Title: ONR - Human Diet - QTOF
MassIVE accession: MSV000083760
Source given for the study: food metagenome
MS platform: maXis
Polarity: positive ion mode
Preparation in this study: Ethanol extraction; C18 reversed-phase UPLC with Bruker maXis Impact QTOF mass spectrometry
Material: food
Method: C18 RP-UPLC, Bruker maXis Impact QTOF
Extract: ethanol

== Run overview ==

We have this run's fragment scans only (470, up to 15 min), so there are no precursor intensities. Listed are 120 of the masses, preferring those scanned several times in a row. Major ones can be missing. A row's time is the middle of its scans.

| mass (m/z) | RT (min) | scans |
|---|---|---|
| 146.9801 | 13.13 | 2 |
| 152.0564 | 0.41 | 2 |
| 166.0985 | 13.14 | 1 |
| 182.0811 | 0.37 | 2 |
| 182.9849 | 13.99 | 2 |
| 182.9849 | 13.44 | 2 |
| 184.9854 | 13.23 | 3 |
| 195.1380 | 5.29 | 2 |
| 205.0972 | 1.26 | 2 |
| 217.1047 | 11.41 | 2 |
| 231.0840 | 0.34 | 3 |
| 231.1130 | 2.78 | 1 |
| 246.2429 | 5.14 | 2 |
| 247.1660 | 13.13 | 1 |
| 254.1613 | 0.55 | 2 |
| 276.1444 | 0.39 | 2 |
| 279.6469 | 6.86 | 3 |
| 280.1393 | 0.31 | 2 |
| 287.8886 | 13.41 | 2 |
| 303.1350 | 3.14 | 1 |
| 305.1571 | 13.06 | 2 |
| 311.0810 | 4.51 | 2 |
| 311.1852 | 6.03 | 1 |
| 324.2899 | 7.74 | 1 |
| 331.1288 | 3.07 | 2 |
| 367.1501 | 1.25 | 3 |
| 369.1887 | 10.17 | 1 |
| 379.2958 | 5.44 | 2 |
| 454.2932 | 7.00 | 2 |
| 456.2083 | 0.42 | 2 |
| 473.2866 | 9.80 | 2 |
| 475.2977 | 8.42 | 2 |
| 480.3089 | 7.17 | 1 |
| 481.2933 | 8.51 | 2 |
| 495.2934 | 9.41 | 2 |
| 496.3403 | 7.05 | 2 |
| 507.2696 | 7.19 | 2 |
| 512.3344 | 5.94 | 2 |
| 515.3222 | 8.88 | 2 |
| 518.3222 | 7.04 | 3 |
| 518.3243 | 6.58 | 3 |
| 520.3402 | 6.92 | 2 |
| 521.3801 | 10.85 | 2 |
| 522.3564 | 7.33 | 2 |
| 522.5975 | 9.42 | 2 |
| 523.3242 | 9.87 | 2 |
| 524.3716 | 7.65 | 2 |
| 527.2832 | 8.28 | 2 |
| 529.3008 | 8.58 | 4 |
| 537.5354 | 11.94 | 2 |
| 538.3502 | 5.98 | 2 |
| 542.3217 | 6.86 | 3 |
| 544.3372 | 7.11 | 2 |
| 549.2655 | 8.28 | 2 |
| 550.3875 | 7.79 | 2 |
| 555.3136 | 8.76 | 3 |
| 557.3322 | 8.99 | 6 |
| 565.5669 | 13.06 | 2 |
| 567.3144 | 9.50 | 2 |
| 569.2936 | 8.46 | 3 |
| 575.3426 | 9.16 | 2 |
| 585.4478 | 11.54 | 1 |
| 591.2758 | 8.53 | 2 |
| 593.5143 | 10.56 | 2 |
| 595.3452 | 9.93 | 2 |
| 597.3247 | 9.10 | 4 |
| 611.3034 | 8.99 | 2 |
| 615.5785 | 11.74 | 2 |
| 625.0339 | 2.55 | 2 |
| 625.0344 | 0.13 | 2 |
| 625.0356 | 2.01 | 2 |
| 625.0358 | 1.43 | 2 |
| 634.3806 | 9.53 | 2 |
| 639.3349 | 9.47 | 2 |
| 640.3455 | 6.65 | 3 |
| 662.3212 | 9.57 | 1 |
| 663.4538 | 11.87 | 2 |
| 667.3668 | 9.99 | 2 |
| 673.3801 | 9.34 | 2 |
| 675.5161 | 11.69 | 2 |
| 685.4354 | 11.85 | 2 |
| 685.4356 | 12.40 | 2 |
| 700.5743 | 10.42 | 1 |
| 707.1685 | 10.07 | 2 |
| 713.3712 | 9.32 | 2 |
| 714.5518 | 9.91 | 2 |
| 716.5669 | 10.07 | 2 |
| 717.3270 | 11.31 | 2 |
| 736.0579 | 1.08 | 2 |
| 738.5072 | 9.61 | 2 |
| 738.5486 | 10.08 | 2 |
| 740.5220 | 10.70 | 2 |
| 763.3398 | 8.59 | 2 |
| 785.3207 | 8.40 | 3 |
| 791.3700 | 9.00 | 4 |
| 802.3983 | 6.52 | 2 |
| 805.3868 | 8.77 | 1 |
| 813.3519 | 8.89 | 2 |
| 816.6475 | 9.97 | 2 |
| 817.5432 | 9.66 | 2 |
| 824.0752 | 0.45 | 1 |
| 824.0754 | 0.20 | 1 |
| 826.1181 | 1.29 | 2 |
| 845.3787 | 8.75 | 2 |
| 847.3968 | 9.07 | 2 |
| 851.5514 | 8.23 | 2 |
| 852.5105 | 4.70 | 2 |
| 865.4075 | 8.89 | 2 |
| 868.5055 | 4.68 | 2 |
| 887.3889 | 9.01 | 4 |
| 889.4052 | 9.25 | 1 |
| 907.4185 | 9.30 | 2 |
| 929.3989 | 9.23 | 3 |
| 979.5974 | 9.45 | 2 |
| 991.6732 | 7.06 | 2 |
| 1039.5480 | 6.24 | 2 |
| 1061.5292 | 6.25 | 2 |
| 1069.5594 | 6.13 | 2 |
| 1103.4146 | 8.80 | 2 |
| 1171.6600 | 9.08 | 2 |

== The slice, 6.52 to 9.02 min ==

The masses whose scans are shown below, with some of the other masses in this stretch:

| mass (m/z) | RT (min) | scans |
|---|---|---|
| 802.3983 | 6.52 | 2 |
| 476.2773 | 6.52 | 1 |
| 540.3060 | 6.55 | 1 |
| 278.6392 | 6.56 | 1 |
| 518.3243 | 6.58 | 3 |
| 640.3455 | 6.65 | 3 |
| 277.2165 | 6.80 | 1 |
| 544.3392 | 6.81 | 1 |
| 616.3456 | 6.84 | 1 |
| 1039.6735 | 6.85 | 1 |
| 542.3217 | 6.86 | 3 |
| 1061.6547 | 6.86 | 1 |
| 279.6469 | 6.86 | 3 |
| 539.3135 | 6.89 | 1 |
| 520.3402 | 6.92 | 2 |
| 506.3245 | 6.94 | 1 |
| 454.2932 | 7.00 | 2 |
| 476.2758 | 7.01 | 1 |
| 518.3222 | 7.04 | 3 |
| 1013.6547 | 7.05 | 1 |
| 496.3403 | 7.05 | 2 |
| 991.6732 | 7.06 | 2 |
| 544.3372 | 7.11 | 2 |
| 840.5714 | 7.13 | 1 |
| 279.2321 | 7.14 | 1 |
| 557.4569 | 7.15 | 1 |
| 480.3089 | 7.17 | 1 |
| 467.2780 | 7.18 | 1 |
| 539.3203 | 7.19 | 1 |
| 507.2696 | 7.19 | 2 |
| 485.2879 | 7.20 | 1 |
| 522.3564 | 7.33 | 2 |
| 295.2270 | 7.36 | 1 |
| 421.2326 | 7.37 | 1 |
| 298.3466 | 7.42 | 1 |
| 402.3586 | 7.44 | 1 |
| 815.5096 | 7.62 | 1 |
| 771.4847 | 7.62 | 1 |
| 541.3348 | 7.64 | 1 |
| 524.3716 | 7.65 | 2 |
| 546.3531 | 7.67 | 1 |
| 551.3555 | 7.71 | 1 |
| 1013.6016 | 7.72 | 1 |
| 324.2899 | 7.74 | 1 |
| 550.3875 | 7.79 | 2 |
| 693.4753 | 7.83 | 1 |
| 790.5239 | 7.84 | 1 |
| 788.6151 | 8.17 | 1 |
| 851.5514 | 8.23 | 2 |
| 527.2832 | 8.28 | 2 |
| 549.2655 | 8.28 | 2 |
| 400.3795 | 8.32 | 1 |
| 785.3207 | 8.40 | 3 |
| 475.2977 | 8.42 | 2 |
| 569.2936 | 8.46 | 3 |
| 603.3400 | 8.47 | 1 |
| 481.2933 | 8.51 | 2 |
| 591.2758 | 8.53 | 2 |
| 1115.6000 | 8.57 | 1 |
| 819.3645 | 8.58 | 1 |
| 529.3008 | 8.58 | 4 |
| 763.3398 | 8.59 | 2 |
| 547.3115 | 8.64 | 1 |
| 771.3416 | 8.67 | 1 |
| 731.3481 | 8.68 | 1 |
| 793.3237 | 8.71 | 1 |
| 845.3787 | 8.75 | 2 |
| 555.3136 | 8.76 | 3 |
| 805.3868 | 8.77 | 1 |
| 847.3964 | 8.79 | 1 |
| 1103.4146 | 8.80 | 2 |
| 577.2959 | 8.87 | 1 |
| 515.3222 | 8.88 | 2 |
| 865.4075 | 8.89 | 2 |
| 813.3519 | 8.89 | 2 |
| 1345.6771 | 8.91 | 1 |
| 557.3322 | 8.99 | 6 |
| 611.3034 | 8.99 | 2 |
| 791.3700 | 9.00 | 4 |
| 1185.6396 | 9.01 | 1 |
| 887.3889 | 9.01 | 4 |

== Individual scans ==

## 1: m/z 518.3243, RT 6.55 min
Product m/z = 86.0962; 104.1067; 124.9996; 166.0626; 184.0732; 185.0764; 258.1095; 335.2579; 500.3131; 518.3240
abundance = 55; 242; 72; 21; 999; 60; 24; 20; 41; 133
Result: lysophosphatidylcholine; LPC 18:3; C26H48NO7P; [M+H]+.
Assigned peaks:
86.0962 C5H12N+
104.1067 C5H14NO+
124.9996 C2H6O4P+
184.0732 C5H15NO4P+
500.3131 C26H47NO6P+ loss of H2O
518.3240 C26H49NO7P+ precursor

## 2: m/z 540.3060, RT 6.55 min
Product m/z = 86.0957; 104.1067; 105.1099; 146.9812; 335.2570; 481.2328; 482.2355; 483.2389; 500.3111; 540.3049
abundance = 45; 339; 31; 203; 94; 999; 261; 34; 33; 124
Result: Appears at about the same time as scan 1, and together they fit one molecule, C26H48NO7P, as [M+H]+ there and [M+Na]+ here. That would make the ion C26H48NNaO7P+.
Assigned peaks:
86.0957 C5H12N+
104.1067 C5H14NO+
146.9812 C2H5NaO4P+
335.2570 C21H35O3+
481.2328 C23H39NaO7P+ loss of C3H9N
540.3049 C26H48NNaO7P+ precursor

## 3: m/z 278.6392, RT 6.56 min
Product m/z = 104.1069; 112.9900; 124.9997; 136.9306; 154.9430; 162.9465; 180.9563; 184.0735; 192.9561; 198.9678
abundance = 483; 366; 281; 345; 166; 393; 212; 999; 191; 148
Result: No annotation.

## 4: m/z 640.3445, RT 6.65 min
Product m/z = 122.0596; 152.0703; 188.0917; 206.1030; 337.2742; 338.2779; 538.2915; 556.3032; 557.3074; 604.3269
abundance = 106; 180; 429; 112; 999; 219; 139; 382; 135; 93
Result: Likely formula C29H54NO12P ([M+H]+, ion C29H55NO12P+). (p = 0.98). Likely class: Glycerophospholipids.
Assigned peaks:
122.0596 C7H8NO+
152.0703 C8H10NO2+
188.0917 C8H14NO4+
337.2742 C21H37O3+
538.2915 C28H45NO7P+
556.3032 C28H47NO8P+
Structure candidates for C29H54NO12P [M+H]+, most likely first:
CCCCCC=CCC=CCCCCCCCC(=O)OCC(O)COP(=O)(O)OCCNCC1(O)OCC(O)C(O)C1O, p=44%
CCCCCC=CCC=CCCCCCCCC(=O)OC(CO)COP(=O)(O)OCCNCC1(O)OCC(O)C(O)C1O, p=27%
Hexosyl LPE 18:2, CCCCCC=CCC=CCCCCCCCC(=O)OC(CO)COP(=O)(O)OCCNC1OC(CO)C(O)C(O)C1O, p=6%
something else, p=23%

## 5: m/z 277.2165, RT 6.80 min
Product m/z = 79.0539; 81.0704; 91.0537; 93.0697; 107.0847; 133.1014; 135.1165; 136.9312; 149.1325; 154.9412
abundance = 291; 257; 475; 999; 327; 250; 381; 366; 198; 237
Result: Ion formula C18H29O2+; adduct and structure open. (p = 1.00). Likely class: Fatty Acyls.
Assigned peaks:
79.0539 C6H7+ loss of C12H22O2
81.0704 C6H9+ loss of C12H20O2
91.0537 C7H7+ loss of C11H22O2
93.0697 C7H9+ loss of C11H20O2
107.0847 C8H11+ loss of C10H18O2
133.1014 C10H13+ loss of C8H16O2
135.1165 C10H15+ loss of C8H14O2
149.1325 C11H17+ loss of C7H12O2

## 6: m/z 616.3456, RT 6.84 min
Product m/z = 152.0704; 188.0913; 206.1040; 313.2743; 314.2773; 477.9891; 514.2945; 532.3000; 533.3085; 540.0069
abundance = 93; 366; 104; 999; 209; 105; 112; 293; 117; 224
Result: Likely formula C27H54NO12P ([M+H]+, ion C27H55NO12P+).

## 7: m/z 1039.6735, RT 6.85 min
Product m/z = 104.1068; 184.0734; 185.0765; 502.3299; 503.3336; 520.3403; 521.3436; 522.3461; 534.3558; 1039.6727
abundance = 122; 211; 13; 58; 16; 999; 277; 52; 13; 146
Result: Best ion formula, uncertain: C52H101N2O14P2+. Much of the strong signal is not assigned to this ion.

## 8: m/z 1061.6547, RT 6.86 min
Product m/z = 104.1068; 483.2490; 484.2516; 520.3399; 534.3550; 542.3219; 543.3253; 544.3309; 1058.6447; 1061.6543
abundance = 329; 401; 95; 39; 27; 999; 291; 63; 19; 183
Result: Best ion formula, uncertain: C52H100N2NaO14P2+. Much of the strong signal is not assigned to this ion.

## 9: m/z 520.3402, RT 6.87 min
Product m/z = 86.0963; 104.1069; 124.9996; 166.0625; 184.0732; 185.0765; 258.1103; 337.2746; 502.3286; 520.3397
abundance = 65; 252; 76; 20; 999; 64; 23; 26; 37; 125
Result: [M+H]+ of LPC 18:2, C26H50NO7P (rule-based lipid annotation). The chain is known only by its carbons and double bonds.
Assigned peaks:
86.0963 C5H12N+
104.1069 C5H14NO+
124.9996 C2H6O4P+
184.0732 C5H15NO4P+
520.3397 C26H51NO7P+ precursor

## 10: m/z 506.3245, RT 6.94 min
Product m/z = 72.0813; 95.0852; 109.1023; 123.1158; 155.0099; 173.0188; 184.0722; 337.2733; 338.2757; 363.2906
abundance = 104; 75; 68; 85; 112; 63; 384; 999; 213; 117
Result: [M+H]+ of LPE 20:2, C25H48NO7P. (p = 0.95).
Assigned peaks:
72.0813 C4H10N+
95.0852 C7H11+
123.1158 C9H15+
155.0099 C3H8O5P+
184.0722 C5H15NO4P+
337.2733 C21H37O3+ loss of C4H12NO4P

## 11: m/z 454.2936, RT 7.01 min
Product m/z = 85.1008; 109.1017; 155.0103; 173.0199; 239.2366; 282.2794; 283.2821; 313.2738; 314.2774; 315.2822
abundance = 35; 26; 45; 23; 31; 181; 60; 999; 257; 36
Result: Level 3: LPE 16:0 | C21H44NO7P | [M+H]+.
Assigned peaks:
155.0103 C3H8O5P+
282.2794 C18H36NO+ loss of C3H9O6P
313.2738 C19H37O3+ loss of C2H8NO4P

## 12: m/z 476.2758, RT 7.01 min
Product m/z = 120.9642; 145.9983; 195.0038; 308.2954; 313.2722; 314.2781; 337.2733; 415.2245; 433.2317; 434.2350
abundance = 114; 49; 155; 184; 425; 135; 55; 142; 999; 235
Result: Elutes with scan 11, and the two masses fit one molecule, C21H44NO7P, as [M+H]+ there and [M+Na]+ here. A weak lead: LPE 16:0, C21H44NO7P, [M+Na]+. (p = 0.60).
Assigned peaks:
145.9983 C2H6NNaO3P+
313.2722 C19H37O3+ loss of C2H7NNaO4P
433.2317 C19H39NaO7P+ loss of C2H5N

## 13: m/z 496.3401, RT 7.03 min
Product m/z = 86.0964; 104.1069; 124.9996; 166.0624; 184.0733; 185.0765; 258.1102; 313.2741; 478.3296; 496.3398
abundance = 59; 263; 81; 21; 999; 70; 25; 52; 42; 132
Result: LPC 16:0, C24H50NO7P, [M+H]+; lysophosphatidylcholine by its class-specific fragments.
Assigned peaks:
86.0964 C5H12N+
104.1069 C5H14NO+
124.9996 C2H6O4P+
184.0733 C5H15NO4P+
313.2741 C19H37O3+ loss of C5H14NO4P
478.3296 C24H49NO6P+ loss of H2O
496.3398 C24H51NO7P+ precursor

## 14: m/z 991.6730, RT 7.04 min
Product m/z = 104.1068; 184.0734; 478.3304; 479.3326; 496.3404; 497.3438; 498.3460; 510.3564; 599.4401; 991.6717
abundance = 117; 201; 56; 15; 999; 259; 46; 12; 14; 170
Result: Comes out with scan 13, and the two masses fit one molecule, C24H50NO7P, as [M+H]+ there and [2M+H]+ here. So this ion is probably C48H101N2O14P2+.
Assigned peaks:
104.1068 C5H14NO+
184.0734 C5H15NO4P+
478.3304 C31H44NO3+
991.6717 C48H101N2O14P2+ precursor

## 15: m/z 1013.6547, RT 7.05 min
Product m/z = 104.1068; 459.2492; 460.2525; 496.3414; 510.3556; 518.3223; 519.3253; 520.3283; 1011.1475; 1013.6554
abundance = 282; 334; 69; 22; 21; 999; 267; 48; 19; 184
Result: Elutes with scan 13, and together they fit one molecule, C24H50NO7P, as [M+H]+ there and [2M+Na]+ here. That would make the ion C48H100N2NaO14P2+.
Assigned peaks:
104.1068 C5H14NO+

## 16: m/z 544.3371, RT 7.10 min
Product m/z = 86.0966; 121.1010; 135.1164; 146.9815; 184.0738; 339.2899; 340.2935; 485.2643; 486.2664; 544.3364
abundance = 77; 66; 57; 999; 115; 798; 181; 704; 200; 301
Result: Ion formula C26H52NNaO7P+; adduct and structure open. (p = 1.00). Likely class: Glycerophospholipids.
Assigned peaks:
86.0966 C5H12N+
121.1010 C9H13+
135.1164 C10H15+
146.9815 C2H5NaO4P+
485.2643 C23H43NaO7P+ loss of C3H9N
544.3364 C26H52NNaO7P+ precursor

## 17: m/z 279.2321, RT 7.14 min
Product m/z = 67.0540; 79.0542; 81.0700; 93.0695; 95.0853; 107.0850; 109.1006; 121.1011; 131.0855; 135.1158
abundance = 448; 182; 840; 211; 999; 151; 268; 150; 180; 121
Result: Ion formula C18H31O2+; adduct and structure open. (p = 1.00). Likely class: Fatty Acyls.
Assigned peaks:
67.0540 C5H7+
79.0542 C6H7+
81.0700 C6H9+ loss of C12H22O2
93.0695 C7H9+ loss of C11H22O2
95.0853 C7H11+ loss of C11H20O2
107.0850 C8H11+ loss of C10H20O2
109.1006 C8H13+ loss of C10H18O2
121.1011 C9H13+ loss of C9H18O2
131.0855 C10H11+
135.1158 C10H15+ loss of C8H16O2

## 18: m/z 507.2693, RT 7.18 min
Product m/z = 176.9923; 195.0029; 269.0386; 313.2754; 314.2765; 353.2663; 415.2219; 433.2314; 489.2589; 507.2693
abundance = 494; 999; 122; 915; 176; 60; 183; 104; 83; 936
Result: [M+Na]+ of LPG 16:0, C22H45O9P. (p = 0.92).
Assigned peaks:
176.9923 C3H7NaO5P+
195.0029 C3H9NaO6P+
353.2663 C19H38NaO4+ loss of C3H7O5P
415.2219 C19H37NaO6P+ loss of C3H8O3
433.2314 C19H39NaO7P+ loss of C3H6O2
489.2589 C22H43NaO8P+ loss of H2O
507.2693 C22H45NaO9P+ precursor

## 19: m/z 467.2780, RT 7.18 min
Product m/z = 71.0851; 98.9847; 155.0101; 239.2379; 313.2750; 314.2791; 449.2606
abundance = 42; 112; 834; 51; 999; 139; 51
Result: Best ion formula, uncertain: C22H44O8P+. This ion alone may not settle the call.

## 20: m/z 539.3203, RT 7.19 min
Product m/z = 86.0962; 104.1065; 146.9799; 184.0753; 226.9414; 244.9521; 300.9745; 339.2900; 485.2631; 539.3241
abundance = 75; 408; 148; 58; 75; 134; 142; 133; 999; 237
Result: Fragments with one fitting formula: 104.1065 C5H14NO+, 86.0962 C5H12N+. Possible markers: 104.1065 (choline).

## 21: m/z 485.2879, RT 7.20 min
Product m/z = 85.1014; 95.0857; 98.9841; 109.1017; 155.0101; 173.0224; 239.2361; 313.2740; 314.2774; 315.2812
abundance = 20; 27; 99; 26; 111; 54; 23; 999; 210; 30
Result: Appears at about the same time as scan 18, and together they fit one molecule, C22H45O9P, as [M+Na]+ there and [M+H]+ here. C22H45O9P, seen as [M+H]+: LPG 16:0. Compound class: lysophosphatidylglycerol.
Assigned peaks:
109.1017 C8H13+
155.0101 C3H8O5P+
239.2361 C16H31O+
313.2740 C19H37O3+ loss of C3H9O6P

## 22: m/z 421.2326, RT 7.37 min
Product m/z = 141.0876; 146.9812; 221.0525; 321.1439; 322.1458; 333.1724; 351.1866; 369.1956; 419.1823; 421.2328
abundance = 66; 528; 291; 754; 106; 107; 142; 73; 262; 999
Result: Likely formula C18H39O7P ([M+Na]+, ion C18H39NaO7P+). (p = 0.96). Likely class: Organic phosphoric acids and derivatives.
Assigned peaks:
141.0876 C6H14NaO2+
146.9812 C2H5NaO4P+
321.1439 C12H27NaO6P+ loss of C6H12O
421.2328 C18H39NaO7P+ precursor
Structure candidates for C18H39O7P [M+Na]+, most likely first:
Tri(butoxyethyl)phosphate, CCCCOCCOP(=O)(OCCOCCCC)OCCOCCCC, p=17%
something else, p=83%

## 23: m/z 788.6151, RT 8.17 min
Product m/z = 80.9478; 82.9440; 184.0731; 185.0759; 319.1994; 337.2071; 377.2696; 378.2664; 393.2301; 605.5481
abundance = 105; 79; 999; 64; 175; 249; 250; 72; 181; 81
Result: [M+H]+ of PC 36:1, C44H86NO8P (rule-based lipid annotation).
Assigned peaks:
184.0731 C5H15NO4P+
377.2696 C26H35NO+•
605.5481 C39H73O4+ loss of C5H14NO4P

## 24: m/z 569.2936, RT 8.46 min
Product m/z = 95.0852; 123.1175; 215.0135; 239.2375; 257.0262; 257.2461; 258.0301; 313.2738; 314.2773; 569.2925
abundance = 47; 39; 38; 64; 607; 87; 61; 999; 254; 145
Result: Best ion formula, uncertain: C27H46NaO11+. (p = 0.54).
Assigned peaks:
95.0852 C7H11+
257.0262 C8H10NaO8+
257.2461 C16H33O2+
313.2738 C19H37O3+
569.2925 C27H46NaO11+ precursor
Structure candidates for C27H46O11 [M+Na]+, most likely first:
CCCCCCCCCCCCCCCC(=O)OCC(O)COC(=O)C(OC(C)=O)C(OC(C)=O)C(=O)O, p=33%
CCCCCCCCCCCCCCCC(=O)OCC(CO)OC(=O)C(OC(C)=O)C(OC(C)=O)C(=O)O, p=7%
something else, p=60%

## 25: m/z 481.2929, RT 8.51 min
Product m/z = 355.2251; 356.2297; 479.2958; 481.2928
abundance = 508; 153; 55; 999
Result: Likely formula C28H42O5 ([M+Na]+, ion C28H42NaO5+). A better scan would help confirm this. (p = 0.78).
Assigned peaks:
355.2251 C23H31O3+ loss of C5H11NaO2
481.2928 C28H42NaO5+ precursor
Structure candidates for C28H42O5 [M+Na]+, most likely first:
Chaxine B, CC(C)C(C)C=CC(C)C1CCC2C(=CC(=O)OC3(C)CCC(O)CC3=O)C(=O)CCC21C, p=30%
CC(C)C(C)C=CC(C)C1CCC2C(=CC(=O)OC3CCC(C)(O)C(=O)C3)C(=O)CCC21C, p=3%
something else, p=67%

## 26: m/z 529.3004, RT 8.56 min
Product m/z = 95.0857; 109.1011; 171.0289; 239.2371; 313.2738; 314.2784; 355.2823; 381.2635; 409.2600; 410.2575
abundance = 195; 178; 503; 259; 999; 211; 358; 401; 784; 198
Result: Fragments with one fitting formula: 171.0289 C7H7O5+, 109.1011 C8H13+, 95.0857 C7H11+.

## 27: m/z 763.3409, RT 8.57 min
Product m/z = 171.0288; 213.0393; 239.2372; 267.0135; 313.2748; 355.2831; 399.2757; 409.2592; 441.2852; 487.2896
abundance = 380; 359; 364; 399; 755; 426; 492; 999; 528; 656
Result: Best ion formula, uncertain: C35H55O18+. (p = 0.88). Likely class: Carboxylic acids and derivatives.
Assigned peaks:
171.0288 C7H7O5+
213.0393 C9H9O6+
239.2372 C16H31O+
267.0135 C11H7O8+
355.2831 C21H39O4+
441.2852 C24H41O7+
487.2896 C25H43O9+

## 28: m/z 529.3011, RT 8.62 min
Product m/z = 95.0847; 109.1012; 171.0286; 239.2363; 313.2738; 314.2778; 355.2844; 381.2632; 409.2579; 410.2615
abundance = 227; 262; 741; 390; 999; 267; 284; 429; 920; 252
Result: Fragments with one fitting formula: 171.0286 C7H7O5+, 109.1012 C8H13+.

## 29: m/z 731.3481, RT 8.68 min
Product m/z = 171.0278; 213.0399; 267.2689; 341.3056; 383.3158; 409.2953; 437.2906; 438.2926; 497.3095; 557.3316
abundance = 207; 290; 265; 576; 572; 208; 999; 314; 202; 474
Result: Best ion formula, uncertain: C35H55O16+.

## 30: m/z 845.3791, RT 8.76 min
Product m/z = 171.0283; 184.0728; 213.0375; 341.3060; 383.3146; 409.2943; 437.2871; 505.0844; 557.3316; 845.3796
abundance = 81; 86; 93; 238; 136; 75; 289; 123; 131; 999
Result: Fragments with one fitting formula: 171.0283 C7H7O5+.

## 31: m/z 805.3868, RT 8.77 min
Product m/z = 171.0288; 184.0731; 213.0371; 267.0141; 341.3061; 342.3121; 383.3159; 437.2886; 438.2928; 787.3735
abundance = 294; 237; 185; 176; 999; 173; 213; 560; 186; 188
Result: Precursor loses H2O to 787.3735. Fragments with one fitting formula: 171.0288 C7H7O5+.

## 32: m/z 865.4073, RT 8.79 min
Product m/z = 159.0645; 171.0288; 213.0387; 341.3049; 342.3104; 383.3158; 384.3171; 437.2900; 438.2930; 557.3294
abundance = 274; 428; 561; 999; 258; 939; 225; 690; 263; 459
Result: Best ion formula, uncertain: C40H65O20+. (p = 0.53).
Assigned peaks:
159.0645 C7H11O4+
171.0288 C7H7O5+
213.0387 C9H9O6+
341.3049 C21H41O3+
383.3158 C23H43O4+
437.2900 C25H41O6+
557.3294 C29H49O10+

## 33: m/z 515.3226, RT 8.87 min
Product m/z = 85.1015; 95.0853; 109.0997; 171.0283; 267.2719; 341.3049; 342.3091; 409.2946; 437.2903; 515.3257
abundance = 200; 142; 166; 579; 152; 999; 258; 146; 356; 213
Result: Best ion formula, uncertain: C27H47O9+. (p = 0.67).
Assigned peaks:
85.1015 C6H13+
95.0853 C7H11+
171.0283 C7H7O5+
341.3049 C21H41O3+ loss of C6H6O6
409.2946 C24H41O5+ loss of C3H6O4
437.2903 C25H41O6+ loss of C2H6O3
515.3257 C27H47O9+ precursor

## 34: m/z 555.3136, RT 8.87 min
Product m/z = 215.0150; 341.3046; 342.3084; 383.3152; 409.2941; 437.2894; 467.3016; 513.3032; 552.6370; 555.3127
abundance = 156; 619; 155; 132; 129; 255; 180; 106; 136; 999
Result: Precursor loses C2H2O to 513.3032.

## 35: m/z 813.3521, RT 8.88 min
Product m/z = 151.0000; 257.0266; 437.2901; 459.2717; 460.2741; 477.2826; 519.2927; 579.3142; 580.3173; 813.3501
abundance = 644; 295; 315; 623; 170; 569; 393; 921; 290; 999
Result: [M+Na]+ of C37H58O18; a weak lead is CCCCCCCCCCCCCCCCCC(=O)OCC(COC(=O)C(OC(C)=O)C(OC(C)=O)C(=O)O)OC(=O)C(OC(C)=O)C(OC(C)=O)C(=O)O or something close to it. (p = 0.56).
Assigned peaks:
151.0000 C5H4NaO4+
257.0266 C8H10NaO8+
437.2901 C25H41O6+
813.3501 C37H58NaO18+ precursor

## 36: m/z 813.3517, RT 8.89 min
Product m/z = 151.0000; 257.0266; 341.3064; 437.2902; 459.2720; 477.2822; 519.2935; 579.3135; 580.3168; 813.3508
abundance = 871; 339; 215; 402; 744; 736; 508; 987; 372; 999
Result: [M+Na]+ of C37H58O18; a weak lead is CCCCCCCCCCCCCCCCCC(=O)OCC(COC(=O)C(OC(C)=O)C(OC(C)=O)C(=O)O)OC(=O)C(OC(C)=O)C(OC(C)=O)C(=O)O or something close to it. (p = 0.56).
Assigned peaks:
151.0000 C5H4NaO4+
257.0266 C8H10NaO8+
437.2902 C25H41O6+
813.3508 C37H58NaO18+ precursor

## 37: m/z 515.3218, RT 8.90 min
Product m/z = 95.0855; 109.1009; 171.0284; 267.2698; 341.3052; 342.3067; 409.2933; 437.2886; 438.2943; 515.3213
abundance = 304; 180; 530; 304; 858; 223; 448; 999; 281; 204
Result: Best ion formula, uncertain: C27H47O9+. (p = 0.67).
Assigned peaks:
95.0855 C7H11+
109.1009 C8H13+
171.0284 C7H7O5+
341.3052 C21H41O3+ loss of C6H6O6
409.2933 C24H41O5+ loss of C3H6O4
437.2886 C25H41O6+ loss of C2H6O3
515.3213 C27H47O9+ precursor

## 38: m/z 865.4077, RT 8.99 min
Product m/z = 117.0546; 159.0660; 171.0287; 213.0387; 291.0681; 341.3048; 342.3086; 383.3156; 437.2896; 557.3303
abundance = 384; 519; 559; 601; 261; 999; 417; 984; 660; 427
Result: Best ion formula, uncertain: C40H65O20+. (p = 0.53).
Assigned peaks:
117.0546 C5H9O3+
171.0287 C7H7O5+
213.0387 C9H9O6+
341.3048 C21H41O3+
383.3156 C23H43O4+
437.2896 C25H41O6+
557.3303 C29H49O10+

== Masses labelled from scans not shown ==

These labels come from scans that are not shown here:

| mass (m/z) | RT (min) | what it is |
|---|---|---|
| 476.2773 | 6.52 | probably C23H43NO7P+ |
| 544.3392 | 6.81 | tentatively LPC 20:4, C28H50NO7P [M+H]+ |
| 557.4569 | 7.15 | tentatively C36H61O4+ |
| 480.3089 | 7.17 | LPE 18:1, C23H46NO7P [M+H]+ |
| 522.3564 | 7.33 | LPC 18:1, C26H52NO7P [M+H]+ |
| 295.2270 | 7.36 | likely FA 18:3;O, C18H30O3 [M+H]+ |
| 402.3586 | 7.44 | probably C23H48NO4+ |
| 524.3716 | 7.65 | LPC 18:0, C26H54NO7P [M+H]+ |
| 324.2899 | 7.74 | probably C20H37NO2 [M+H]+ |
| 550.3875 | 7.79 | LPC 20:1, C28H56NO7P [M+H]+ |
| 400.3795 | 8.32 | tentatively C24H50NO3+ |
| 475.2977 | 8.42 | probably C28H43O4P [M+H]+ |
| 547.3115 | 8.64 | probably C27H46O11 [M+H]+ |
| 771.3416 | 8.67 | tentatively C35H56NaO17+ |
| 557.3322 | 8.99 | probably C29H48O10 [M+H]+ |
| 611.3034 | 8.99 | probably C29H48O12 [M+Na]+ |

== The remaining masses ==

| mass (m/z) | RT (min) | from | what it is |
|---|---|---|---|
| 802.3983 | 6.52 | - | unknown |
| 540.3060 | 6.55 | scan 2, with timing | probably [M+Na]+ of the molecule that gives 518.3243 (LPC 18:3) |
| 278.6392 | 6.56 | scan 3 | unknown |
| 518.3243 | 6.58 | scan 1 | LPC 18:3, C26H48NO7P [M+H]+ |
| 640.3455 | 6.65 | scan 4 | probably C29H54NO12P [M+H]+ |
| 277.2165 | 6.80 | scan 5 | C18H29O2+ |
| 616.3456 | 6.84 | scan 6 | probably C27H54NO12P [M+H]+ |
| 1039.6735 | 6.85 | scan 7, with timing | probably [2M+H]+ of the molecule that gives 520.3402 (LPC 18:2) |
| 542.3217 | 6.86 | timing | probably [M+Na]+ of the molecule that gives 520.3402 (LPC 18:2) |
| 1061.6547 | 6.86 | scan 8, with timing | probably [2M+Na]+ of the molecule that gives 520.3402 (LPC 18:2) |
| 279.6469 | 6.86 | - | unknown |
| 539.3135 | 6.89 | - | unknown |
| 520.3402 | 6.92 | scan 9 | LPC 18:2, C26H50NO7P [M+H]+ |
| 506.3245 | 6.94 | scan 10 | LPE 20:2, C25H48NO7P [M+H]+ |
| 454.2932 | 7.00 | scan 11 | LPE 16:0, C21H44NO7P [M+H]+ |
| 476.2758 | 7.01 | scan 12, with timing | probably [M+Na]+ of the molecule that gives 454.2932 (LPE 16:0) |
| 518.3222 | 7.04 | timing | probably [M+Na]+ of the molecule that gives 496.3403 (LPC 16:0) |
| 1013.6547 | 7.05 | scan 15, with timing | probably [2M+Na]+ of the molecule that gives 496.3403 (LPC 16:0) |
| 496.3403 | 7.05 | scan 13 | LPC 16:0, C24H50NO7P [M+H]+ |
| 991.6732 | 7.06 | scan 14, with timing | probably [2M+H]+ of the molecule that gives 496.3403 (LPC 16:0) |
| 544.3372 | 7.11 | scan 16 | C26H52NNaO7P+ |
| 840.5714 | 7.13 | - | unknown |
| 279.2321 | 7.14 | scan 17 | C18H31O2+ |
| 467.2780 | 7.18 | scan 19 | tentatively C22H44O8P+ |
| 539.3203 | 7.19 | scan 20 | unknown |
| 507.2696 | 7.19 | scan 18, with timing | probably [M+Na]+ of the molecule that gives 485.2879 (putatively LPG 16:0) |
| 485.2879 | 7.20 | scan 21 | putatively LPG 16:0, C22H45O9P [M+H]+ |
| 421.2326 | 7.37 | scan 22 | probably C18H39O7P [M+Na]+ |
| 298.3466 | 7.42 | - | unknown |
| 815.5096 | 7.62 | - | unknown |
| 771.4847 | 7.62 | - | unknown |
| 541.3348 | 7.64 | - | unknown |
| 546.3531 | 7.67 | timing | probably [M+Na]+ of the molecule that gives 524.3716 (LPC 18:0) |
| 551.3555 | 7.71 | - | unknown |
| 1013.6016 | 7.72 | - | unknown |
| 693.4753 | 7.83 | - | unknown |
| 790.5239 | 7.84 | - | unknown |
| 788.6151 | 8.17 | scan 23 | PC 36:1, C44H86NO8P [M+H]+ |
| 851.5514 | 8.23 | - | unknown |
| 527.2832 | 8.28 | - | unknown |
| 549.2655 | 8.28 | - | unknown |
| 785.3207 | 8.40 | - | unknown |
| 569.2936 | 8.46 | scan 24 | tentatively C27H46NaO11+ |
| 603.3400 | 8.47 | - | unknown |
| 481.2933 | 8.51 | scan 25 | probably C28H42O5 [M+Na]+ |
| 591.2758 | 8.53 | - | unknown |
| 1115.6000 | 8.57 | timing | probably [2M+Na]+ of the molecule that gives 547.3115 (C27H46O11) |
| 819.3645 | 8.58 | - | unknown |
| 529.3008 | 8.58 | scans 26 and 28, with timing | probably [M+H-H2O]+ of the molecule that gives 547.3115 (C27H46O11) |
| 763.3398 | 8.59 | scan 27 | tentatively C35H55O18+ |
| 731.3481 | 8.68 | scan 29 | tentatively C35H55O16+ |
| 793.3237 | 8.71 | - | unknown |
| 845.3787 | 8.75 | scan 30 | unknown |
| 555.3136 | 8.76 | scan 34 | unknown |
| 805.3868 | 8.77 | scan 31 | unknown |
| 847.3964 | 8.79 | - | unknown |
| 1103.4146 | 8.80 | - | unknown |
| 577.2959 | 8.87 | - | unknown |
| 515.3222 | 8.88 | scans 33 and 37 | tentatively C27H47O9+ |
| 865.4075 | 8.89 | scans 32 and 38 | tentatively C40H65O20+ |
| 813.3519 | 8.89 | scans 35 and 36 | tentatively CCCCCCCCCCCCCCCCCC(=O)OCC(COC(=O)C(OC(C)=O)C(OC(C)=O)C(=O)O)OC(=O)C(OC(C)=O)C(OC(C)=O)C(=O)O or an isomer, C37H58O18 [M+Na]+ |
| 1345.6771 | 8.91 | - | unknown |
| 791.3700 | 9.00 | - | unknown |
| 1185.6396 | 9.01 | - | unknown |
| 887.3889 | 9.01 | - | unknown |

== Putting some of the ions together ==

- At 6.58 min, 2 masses probably come from one molecule, LPC 18:3 (C26H48NO7P): 518.3243 [M+H]+ and 540.3060 [M+Na]+.
- At 6.92 min, 4 masses probably come from one molecule, LPC 18:2 (C26H50NO7P): 520.3402 [M+H]+, 542.3217 [M+Na]+, 1039.6735 [2M+H]+ and 1061.6547 [2M+Na]+.
- At 7.00 min, 2 masses probably come from one molecule, LPE 16:0 (C21H44NO7P): 454.2932 [M+H]+ and 476.2758 [M+Na]+.
- At 7.05 min, 4 masses probably come from one molecule, LPC 16:0 (C24H50NO7P): 496.3403 [M+H]+, 518.3222 [M+Na]+, 991.6732 [2M+H]+ and 1013.6547 [2M+Na]+.
- At 7.20 min, 2 masses probably come from one molecule, putatively LPG 16:0 (C22H45O9P): 485.2879 [M+H]+ and 507.2696 [M+Na]+.
- At 7.65 min, 2 masses probably come from one molecule, LPC 18:0 (C26H54NO7P): 524.3716 [M+H]+ and 546.3531 [M+Na]+.
- At 8.64 min, 3 masses probably come from one molecule, C27H46O11: 547.3115 [M+H]+, 529.3008 [M+H-H2O]+ and 1115.6000 [2M+Na]+.